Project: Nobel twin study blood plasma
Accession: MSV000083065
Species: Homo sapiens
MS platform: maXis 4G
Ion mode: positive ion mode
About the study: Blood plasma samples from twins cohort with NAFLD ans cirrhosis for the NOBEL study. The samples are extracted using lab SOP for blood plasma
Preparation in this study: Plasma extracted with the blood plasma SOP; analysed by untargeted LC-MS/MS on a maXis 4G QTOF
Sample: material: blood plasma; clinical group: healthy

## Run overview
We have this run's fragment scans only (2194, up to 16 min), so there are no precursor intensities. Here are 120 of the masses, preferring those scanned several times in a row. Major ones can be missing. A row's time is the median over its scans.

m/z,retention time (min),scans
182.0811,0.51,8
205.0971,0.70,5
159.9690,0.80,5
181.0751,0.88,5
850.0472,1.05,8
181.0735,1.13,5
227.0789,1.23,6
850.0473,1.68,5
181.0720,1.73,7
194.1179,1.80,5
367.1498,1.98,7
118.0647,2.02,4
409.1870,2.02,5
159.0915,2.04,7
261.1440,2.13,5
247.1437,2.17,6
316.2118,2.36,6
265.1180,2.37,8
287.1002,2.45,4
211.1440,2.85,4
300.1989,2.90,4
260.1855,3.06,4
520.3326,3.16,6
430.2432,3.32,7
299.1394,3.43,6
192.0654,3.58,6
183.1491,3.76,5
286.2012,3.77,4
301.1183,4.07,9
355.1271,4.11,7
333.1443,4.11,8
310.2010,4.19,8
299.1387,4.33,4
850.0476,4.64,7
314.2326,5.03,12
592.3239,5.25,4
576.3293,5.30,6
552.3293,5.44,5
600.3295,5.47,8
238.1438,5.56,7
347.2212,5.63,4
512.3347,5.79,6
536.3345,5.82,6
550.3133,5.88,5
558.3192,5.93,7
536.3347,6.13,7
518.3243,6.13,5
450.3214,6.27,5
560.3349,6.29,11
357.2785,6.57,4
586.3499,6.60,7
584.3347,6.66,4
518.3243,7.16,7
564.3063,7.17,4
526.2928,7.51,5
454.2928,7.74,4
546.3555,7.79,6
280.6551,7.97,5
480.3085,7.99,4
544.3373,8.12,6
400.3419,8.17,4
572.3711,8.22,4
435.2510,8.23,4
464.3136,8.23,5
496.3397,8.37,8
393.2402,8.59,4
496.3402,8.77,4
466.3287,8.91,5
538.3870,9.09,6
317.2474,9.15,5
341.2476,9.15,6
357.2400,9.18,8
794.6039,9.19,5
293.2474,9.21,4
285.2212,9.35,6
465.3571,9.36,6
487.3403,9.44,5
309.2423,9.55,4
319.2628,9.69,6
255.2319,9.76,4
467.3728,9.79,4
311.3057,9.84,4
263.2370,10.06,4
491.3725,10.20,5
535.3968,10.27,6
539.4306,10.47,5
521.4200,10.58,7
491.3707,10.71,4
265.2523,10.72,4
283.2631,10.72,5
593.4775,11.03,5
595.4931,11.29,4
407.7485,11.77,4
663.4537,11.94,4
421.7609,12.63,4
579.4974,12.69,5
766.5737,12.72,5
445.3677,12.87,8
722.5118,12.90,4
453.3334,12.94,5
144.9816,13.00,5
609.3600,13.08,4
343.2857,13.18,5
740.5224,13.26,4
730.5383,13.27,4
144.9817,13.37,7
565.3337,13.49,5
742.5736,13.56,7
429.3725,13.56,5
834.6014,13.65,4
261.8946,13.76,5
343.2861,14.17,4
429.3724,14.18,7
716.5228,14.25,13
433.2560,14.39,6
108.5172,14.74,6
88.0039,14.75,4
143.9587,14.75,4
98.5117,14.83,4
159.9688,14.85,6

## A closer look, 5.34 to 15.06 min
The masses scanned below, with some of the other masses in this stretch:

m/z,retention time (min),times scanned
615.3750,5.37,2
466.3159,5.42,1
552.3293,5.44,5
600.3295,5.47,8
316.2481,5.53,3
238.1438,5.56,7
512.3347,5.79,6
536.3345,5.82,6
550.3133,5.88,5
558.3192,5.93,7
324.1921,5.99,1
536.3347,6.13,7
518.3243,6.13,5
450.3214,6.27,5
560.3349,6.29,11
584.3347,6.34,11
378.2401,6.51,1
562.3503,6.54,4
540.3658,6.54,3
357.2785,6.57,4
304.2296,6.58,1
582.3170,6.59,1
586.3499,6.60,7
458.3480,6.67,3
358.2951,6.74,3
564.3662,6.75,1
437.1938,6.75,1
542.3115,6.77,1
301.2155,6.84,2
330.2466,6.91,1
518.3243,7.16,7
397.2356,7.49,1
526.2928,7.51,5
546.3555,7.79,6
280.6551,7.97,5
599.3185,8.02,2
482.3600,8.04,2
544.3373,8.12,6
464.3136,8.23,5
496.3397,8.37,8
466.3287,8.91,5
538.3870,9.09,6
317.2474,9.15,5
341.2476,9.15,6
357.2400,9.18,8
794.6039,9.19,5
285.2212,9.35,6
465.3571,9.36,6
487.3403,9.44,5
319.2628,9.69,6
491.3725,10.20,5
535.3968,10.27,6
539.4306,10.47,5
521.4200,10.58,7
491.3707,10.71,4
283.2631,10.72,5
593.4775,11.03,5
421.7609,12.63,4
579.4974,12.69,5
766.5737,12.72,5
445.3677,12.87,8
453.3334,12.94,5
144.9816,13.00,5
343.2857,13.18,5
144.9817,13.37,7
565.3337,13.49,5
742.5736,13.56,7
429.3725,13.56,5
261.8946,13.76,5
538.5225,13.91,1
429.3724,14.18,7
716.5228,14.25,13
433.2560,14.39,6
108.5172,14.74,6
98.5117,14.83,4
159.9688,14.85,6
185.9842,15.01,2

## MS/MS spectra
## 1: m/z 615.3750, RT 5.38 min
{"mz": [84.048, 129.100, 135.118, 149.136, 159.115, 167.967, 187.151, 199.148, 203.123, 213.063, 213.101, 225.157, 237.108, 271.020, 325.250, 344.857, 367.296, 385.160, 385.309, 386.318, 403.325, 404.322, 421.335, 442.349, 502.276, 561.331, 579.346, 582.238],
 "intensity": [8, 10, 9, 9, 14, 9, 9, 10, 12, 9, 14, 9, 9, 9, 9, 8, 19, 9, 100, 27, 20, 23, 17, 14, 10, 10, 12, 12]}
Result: The ion is C32H55O11+. This scan alone may not settle the call.

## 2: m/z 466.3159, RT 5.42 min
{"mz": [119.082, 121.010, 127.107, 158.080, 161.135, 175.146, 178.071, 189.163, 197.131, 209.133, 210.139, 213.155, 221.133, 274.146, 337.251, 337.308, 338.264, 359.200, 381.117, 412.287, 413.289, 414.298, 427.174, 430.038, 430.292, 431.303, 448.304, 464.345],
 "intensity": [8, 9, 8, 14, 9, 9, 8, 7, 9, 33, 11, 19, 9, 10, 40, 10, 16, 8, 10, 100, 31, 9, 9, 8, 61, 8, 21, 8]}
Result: C26H44NO6+; most likely C26H43NO6 as [M+H]+. No structure assigned.

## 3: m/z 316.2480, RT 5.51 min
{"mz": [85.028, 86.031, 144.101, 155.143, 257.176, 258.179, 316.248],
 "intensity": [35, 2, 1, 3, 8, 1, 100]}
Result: The ion is C17H34NO4+. Confidence 1.00. Class: Fatty Acyls.
Peak formulas, by exact mass:
85.028 = C4H5O2+
155.143 = C10H19O+
316.248 = precursor

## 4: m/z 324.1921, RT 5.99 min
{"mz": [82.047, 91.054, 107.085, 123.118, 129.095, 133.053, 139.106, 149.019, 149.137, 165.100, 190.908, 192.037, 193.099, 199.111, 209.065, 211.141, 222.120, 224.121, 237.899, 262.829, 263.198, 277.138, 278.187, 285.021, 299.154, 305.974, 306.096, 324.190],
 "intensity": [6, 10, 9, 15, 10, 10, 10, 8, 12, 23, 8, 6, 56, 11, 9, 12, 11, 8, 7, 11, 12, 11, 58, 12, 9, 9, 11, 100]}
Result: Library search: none. No confident formula. Neutral losses: CH2O2 to 278.187. Low-mass fragments fit 107.085 C8H11+, 91.054 C7H7+. Commonly read as 91.054 (benzyl or tropylium), though other structures fit.

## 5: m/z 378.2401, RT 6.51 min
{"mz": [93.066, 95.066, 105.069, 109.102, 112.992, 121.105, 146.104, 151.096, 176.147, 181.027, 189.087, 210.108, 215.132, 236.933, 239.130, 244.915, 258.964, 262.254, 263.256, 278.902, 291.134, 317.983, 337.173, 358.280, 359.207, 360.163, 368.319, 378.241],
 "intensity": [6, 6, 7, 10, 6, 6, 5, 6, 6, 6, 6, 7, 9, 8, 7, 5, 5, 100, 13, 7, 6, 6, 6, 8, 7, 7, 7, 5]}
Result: The ion is C18H37NO5P+. Much of the strong signal is not assigned to this ion.

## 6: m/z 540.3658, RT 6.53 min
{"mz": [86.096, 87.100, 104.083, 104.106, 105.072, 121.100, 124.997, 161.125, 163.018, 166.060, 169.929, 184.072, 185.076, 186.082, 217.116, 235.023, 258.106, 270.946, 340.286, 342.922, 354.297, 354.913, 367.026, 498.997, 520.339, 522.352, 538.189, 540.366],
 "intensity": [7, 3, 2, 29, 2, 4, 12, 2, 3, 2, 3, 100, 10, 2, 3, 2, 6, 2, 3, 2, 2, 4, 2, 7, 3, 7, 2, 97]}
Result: The ion is C26H55NO8P+. This scan alone may not settle the call. Confidence 0.96.
Peak formulas, by exact mass:
86.096 = C5H12N+
104.106 = C5H14NO+
522.352 = C26H53NO7P+
540.366 = precursor

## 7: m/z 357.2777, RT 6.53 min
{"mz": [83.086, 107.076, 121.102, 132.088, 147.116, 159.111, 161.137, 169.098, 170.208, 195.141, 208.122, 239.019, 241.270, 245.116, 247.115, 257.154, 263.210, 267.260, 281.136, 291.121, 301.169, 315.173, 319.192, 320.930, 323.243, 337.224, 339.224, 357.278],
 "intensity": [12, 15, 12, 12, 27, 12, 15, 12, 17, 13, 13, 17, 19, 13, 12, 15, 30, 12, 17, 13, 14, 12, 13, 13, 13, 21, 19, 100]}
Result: The ion is C24H37O2+. This scan alone may not settle the call. Much of the strong signal is not assigned to this ion.

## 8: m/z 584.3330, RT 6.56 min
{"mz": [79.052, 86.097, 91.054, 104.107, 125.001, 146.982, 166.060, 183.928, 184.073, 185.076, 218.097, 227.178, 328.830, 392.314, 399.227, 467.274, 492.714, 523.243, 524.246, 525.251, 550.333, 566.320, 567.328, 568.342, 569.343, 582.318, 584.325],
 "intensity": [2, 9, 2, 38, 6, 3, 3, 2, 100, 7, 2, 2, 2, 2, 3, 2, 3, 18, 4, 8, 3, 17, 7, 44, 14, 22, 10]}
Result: Tentatively the lipid PC 22:5 (C30H50NO8P, [M+H]+). This scan alone may not settle the call. Confidence 0.60.
Peak formulas, by exact mass:
86.097 = C5H12N+
104.107 = C5H14NO+
184.073 = C5H15NO4P+

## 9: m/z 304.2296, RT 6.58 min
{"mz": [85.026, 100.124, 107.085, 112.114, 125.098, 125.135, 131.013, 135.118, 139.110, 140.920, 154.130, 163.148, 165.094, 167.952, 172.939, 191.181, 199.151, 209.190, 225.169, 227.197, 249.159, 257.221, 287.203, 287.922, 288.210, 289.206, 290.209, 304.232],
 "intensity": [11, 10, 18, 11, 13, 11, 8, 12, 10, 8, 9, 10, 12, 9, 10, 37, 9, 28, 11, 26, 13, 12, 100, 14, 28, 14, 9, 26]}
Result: Ion formula probably C16H34NO2S+. This scan alone may not settle the call.

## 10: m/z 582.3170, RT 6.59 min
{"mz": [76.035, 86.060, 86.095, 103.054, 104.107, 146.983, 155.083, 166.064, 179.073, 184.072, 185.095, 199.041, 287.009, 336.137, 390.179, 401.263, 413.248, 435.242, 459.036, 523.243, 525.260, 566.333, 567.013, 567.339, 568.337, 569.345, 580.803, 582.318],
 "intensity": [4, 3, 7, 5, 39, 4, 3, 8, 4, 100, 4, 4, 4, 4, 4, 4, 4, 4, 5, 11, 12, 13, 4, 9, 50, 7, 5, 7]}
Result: Ion formula probably C28H50NNaO8P+.

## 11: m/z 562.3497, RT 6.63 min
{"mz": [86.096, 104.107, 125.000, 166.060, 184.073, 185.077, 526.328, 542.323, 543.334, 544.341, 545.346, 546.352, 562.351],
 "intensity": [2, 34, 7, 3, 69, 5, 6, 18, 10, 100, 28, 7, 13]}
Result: Ion formula probably C28H53NO8P+.

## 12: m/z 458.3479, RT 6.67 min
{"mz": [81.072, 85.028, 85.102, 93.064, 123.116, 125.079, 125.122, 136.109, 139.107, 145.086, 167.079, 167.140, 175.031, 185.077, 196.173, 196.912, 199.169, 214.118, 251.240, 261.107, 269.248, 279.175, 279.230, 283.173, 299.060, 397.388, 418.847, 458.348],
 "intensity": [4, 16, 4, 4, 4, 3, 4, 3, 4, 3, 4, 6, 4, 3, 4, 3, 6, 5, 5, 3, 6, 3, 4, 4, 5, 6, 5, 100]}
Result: Ion formula probably C25H48NO6+. This scan alone may not settle the call.

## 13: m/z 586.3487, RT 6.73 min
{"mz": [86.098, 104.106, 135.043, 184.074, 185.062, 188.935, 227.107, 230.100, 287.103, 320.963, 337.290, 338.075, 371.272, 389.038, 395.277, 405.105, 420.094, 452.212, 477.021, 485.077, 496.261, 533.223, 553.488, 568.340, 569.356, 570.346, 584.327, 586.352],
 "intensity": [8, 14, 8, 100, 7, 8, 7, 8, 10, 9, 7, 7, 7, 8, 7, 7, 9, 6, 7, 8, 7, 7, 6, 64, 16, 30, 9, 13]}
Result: Likely the lipid PC 22:4 (C30H52NO8P, [M+H]+). Confidence 0.74.
Peak formulas, by exact mass:
104.106 = C5H14NO+
135.043 = C8H7O2+
184.074 = C5H15NO4P+
227.107 = C15H15O2+
371.272 = C28H35+
568.340 = C30H51NO7P+
586.352 = precursor

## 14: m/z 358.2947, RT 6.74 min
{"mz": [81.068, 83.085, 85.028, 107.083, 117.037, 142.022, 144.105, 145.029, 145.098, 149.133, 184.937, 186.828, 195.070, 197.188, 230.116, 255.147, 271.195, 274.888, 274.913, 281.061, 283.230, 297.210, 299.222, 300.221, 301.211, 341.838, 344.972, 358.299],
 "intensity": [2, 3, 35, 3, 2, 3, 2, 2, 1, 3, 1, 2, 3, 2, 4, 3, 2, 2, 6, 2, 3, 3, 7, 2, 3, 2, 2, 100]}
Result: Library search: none. Ranked ion formulas (unconfirmed): C20H40NO4+, score 0.37. Neutral losses: C3H9N to 299.222. Low-mass fragments fit 149.133 C11H17+, 85.028 C4H5O2+, 83.085 C6H11+.

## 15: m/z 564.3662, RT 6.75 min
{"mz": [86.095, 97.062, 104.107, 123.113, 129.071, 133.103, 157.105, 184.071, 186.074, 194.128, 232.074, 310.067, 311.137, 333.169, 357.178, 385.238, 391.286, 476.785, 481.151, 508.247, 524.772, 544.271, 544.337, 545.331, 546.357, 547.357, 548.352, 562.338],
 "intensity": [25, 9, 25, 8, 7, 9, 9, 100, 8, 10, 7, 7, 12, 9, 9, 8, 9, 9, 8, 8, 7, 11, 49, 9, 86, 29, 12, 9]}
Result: Ion formula probably C28H55NO8P+. This scan alone may not settle the call.

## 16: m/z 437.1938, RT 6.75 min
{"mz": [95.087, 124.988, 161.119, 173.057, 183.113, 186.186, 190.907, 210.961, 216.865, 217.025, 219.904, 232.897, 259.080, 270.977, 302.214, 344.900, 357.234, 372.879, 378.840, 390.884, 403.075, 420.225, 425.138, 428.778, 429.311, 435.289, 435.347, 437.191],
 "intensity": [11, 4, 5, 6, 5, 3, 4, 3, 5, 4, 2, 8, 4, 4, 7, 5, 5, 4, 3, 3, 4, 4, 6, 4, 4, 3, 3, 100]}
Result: Ion formula probably C24H30NaO6+. This scan alone may not settle the call.

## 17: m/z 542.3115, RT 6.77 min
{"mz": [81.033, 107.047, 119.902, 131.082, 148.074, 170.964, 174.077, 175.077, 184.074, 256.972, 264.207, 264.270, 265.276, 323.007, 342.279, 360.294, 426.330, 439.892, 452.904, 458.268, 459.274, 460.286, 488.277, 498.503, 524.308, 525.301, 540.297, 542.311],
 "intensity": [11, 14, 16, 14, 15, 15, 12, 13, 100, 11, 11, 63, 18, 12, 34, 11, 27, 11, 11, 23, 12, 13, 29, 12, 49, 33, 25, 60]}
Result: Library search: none. No confident formula. Low-mass fragments fit 174.077 C8H8N5+, 81.033 C5H5O+.

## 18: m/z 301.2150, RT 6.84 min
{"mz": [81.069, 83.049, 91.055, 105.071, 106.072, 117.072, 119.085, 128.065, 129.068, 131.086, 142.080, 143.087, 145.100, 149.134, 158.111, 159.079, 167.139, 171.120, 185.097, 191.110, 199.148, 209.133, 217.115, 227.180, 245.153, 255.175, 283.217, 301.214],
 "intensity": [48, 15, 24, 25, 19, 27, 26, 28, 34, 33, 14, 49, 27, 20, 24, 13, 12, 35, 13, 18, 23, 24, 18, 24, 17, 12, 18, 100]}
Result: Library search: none. No confident formula. Neutral losses: C4H8 to 245.153. Low-mass fragments fit 131.086 C10H11+, 119.085 C9H11+, 83.049 C5H7O+, 81.069 C6H9+.

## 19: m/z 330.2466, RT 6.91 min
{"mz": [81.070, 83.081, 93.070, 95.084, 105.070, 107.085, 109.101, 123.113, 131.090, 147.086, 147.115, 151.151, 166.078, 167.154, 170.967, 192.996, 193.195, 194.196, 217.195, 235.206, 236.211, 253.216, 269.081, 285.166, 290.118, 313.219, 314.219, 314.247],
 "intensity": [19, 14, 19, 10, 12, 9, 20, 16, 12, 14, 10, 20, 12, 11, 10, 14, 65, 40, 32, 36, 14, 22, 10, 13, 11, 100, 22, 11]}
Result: Ion formula probably C18H36NO2S+. This scan alone may not settle the call. Confidence 0.77.
Peak formulas, by exact mass:
81.070 = C6H9+
93.070 = C7H9+
95.084 = C7H11+
105.070 = C8H9+
107.085 = C8H11+
109.101 = C8H13+
193.195 = C14H25+
217.195 = C16H25+
253.216 = C16H29O2+
313.219 = C18H33O2S+

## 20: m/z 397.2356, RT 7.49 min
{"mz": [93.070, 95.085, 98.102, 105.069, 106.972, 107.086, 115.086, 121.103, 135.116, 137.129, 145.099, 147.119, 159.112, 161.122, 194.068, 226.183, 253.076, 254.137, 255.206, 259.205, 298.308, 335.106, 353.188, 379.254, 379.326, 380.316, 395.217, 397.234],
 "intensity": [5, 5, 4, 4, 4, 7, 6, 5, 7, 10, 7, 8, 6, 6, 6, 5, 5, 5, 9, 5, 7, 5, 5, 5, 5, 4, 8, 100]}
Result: Ion formula probably C23H34NaO4+. This scan alone may not settle the call.

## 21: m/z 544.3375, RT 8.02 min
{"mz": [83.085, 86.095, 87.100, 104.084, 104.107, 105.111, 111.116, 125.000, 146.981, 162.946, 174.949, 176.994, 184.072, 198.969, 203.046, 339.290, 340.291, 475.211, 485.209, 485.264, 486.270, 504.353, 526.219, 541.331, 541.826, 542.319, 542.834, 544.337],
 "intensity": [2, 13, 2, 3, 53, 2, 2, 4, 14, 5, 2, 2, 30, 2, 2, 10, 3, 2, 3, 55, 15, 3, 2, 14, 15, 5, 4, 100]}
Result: C26H52NNaO7P+; most likely C26H52NO7P as [M+Na]+. No structure assigned. Confidence 0.95.
Peak formulas, by exact mass:
83.085 = C6H11+
104.107 = C5H14NO+
146.981 = C2H5NaO4P+
339.290 = C21H39O3+
485.264 = C23H43NaO7P+
544.337 = precursor

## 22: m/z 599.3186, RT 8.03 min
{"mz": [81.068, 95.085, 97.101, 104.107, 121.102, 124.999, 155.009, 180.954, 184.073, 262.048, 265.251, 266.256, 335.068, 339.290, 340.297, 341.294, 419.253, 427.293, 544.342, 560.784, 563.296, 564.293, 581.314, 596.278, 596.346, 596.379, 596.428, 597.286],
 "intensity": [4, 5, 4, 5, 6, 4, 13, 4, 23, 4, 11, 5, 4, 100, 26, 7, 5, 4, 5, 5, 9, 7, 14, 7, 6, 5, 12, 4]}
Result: C27H52O12P+; most likely C27H51O12P as [M+H]+. No structure assigned. Confidence 0.92. Class: Glycerophospholipids.
Peak formulas, by exact mass:
95.085 = C7H11+
121.102 = C9H13+
155.009 = C3H8O5P+
265.251 = C18H33O+
339.290 = C21H39O3+
419.253 = C21H40O6P+
563.296 = C27H48O10P+

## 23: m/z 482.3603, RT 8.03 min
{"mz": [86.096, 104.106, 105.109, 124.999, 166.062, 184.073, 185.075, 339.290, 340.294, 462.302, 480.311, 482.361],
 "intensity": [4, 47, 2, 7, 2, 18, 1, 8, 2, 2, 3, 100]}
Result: LPC O-16:0, C24H52NO6P, [M+H]+ (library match).
Peak formulas, by exact mass:
86.096 = C5H12N+
104.106 = C5H14NO+
124.999 = C2H6O4P+
184.073 = C5H15NO4P+
482.361 = precursor

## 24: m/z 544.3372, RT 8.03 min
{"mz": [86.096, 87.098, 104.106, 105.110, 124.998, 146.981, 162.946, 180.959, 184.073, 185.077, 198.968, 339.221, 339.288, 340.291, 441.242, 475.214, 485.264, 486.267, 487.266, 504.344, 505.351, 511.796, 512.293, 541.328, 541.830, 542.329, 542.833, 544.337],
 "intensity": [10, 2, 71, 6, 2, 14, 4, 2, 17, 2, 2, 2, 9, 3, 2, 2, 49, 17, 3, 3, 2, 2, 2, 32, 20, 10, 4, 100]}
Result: C26H52NNaO7P+; most likely C26H52NO7P as [M+Na]+. No structure assigned. Confidence 0.96. Class: Glycerophospholipids.
Peak formulas, by exact mass:
86.096 = C5H12N+
104.106 = C5H14NO+
146.981 = C2H5NaO4P+
339.288 = C21H39O3+
485.264 = C23H43NaO7P+
544.337 = precursor

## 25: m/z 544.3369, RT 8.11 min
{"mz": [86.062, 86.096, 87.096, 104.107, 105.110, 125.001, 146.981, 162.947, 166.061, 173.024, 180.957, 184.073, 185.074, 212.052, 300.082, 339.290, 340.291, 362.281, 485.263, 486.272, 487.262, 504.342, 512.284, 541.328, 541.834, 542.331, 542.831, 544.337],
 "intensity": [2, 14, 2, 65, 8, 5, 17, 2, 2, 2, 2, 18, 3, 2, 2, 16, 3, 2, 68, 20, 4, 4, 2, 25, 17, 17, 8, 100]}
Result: C26H52NNaO7P+; most likely C26H52NO7P as [M+Na]+. No structure assigned. Confidence 0.96.
Peak formulas, by exact mass:
86.096 = C5H12N+
104.107 = C5H14NO+
146.981 = C2H5NaO4P+
339.290 = C21H39O3+
485.263 = C23H43NaO7P+
544.337 = precursor

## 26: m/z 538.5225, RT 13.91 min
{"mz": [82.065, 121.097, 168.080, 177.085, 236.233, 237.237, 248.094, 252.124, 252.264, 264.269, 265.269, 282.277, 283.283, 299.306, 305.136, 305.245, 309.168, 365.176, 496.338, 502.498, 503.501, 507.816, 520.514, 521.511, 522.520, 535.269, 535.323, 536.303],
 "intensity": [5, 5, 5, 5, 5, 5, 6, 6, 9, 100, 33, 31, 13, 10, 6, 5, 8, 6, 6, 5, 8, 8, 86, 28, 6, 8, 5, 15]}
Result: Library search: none. No confident formula. Low-mass fragments fit 121.097 C4H13N2O2+, 82.065 C5H8N+.

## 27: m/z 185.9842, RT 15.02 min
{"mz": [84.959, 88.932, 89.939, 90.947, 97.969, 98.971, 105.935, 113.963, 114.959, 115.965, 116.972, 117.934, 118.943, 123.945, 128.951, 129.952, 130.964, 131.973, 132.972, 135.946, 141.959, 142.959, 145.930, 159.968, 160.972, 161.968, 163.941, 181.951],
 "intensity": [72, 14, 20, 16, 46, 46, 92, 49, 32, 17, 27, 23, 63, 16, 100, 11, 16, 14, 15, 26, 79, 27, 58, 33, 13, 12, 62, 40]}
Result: Reads as inorganic or metal-containing ion. Confidence 0.80.

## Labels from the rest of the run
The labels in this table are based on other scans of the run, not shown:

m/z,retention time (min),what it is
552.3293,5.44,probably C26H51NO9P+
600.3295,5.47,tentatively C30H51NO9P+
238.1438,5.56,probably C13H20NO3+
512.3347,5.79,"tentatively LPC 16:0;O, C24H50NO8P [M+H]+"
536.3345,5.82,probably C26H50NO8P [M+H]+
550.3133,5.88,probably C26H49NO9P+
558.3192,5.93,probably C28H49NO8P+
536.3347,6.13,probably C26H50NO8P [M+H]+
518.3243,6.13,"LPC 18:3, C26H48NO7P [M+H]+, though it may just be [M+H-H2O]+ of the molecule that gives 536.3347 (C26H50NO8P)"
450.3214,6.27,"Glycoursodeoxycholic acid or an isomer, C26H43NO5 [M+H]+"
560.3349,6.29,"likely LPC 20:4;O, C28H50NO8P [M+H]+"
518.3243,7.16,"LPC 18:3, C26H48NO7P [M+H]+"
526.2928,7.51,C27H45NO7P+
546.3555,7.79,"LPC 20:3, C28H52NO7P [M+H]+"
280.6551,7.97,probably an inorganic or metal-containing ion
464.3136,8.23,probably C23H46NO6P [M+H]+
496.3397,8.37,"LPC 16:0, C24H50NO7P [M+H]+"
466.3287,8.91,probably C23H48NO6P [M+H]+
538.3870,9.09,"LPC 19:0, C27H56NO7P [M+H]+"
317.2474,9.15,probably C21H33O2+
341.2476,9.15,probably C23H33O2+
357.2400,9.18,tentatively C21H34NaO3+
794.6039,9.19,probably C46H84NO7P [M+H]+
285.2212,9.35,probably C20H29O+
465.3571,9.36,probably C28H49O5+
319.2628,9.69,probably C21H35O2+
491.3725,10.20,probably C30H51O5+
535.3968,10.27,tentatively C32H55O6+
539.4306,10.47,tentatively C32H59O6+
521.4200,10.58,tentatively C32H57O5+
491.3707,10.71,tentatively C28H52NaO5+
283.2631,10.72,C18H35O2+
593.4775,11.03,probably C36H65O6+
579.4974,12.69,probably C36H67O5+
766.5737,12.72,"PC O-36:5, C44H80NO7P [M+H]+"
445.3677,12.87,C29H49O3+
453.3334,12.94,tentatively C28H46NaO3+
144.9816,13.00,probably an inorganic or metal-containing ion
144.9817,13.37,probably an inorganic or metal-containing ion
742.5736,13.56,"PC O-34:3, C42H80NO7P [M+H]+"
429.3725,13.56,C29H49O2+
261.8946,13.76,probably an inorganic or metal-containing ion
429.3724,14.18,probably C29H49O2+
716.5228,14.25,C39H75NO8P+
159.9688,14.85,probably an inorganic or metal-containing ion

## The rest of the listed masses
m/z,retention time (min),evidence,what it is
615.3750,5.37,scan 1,probably C32H55O11+
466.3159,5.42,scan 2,probably C26H43NO6 [M+H]+
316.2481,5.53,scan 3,C17H34NO4+
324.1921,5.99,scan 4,unassigned
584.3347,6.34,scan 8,"tentatively PC 22:5, C30H50NO8P [M+H]+"
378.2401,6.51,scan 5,probably C18H37NO5P+ (the spectrum may be mixed)
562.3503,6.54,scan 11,tentatively C28H53NO8P+
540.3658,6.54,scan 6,probably C26H55NO8P+
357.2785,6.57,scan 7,probably C24H37O2+ (the spectrum may be mixed)
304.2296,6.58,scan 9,tentatively C16H34NO2S+
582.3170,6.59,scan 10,tentatively C28H50NNaO8P+
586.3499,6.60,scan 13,"likely PC 22:4, C30H52NO8P [M+H]+"
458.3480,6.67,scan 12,tentatively C25H48NO6+
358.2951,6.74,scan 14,unassigned
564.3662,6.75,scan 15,tentatively C28H55NO8P+
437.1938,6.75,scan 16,tentatively C24H30NaO6+
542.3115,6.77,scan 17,unassigned
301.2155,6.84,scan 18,unassigned
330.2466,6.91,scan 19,tentatively C18H36NO2S+
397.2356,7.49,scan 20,tentatively C23H34NaO4+
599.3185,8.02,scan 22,probably C27H51O12P [M+H]+
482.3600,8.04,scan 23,"putatively LPC O-16:0, C24H52NO6P [M+H]+"
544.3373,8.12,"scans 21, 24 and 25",probably C26H52NO7P [M+Na]+
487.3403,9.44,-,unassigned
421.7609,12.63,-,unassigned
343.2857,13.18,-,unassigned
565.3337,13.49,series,"probably a PEG-type polymer or detergent, in a series with steps of C2H4O"
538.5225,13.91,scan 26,unassigned
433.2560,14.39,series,"probably a PEG-type polymer or detergent, in a series with steps of C2H4O"
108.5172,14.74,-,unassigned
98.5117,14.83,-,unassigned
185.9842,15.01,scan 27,probably an inorganic or metal-containing ion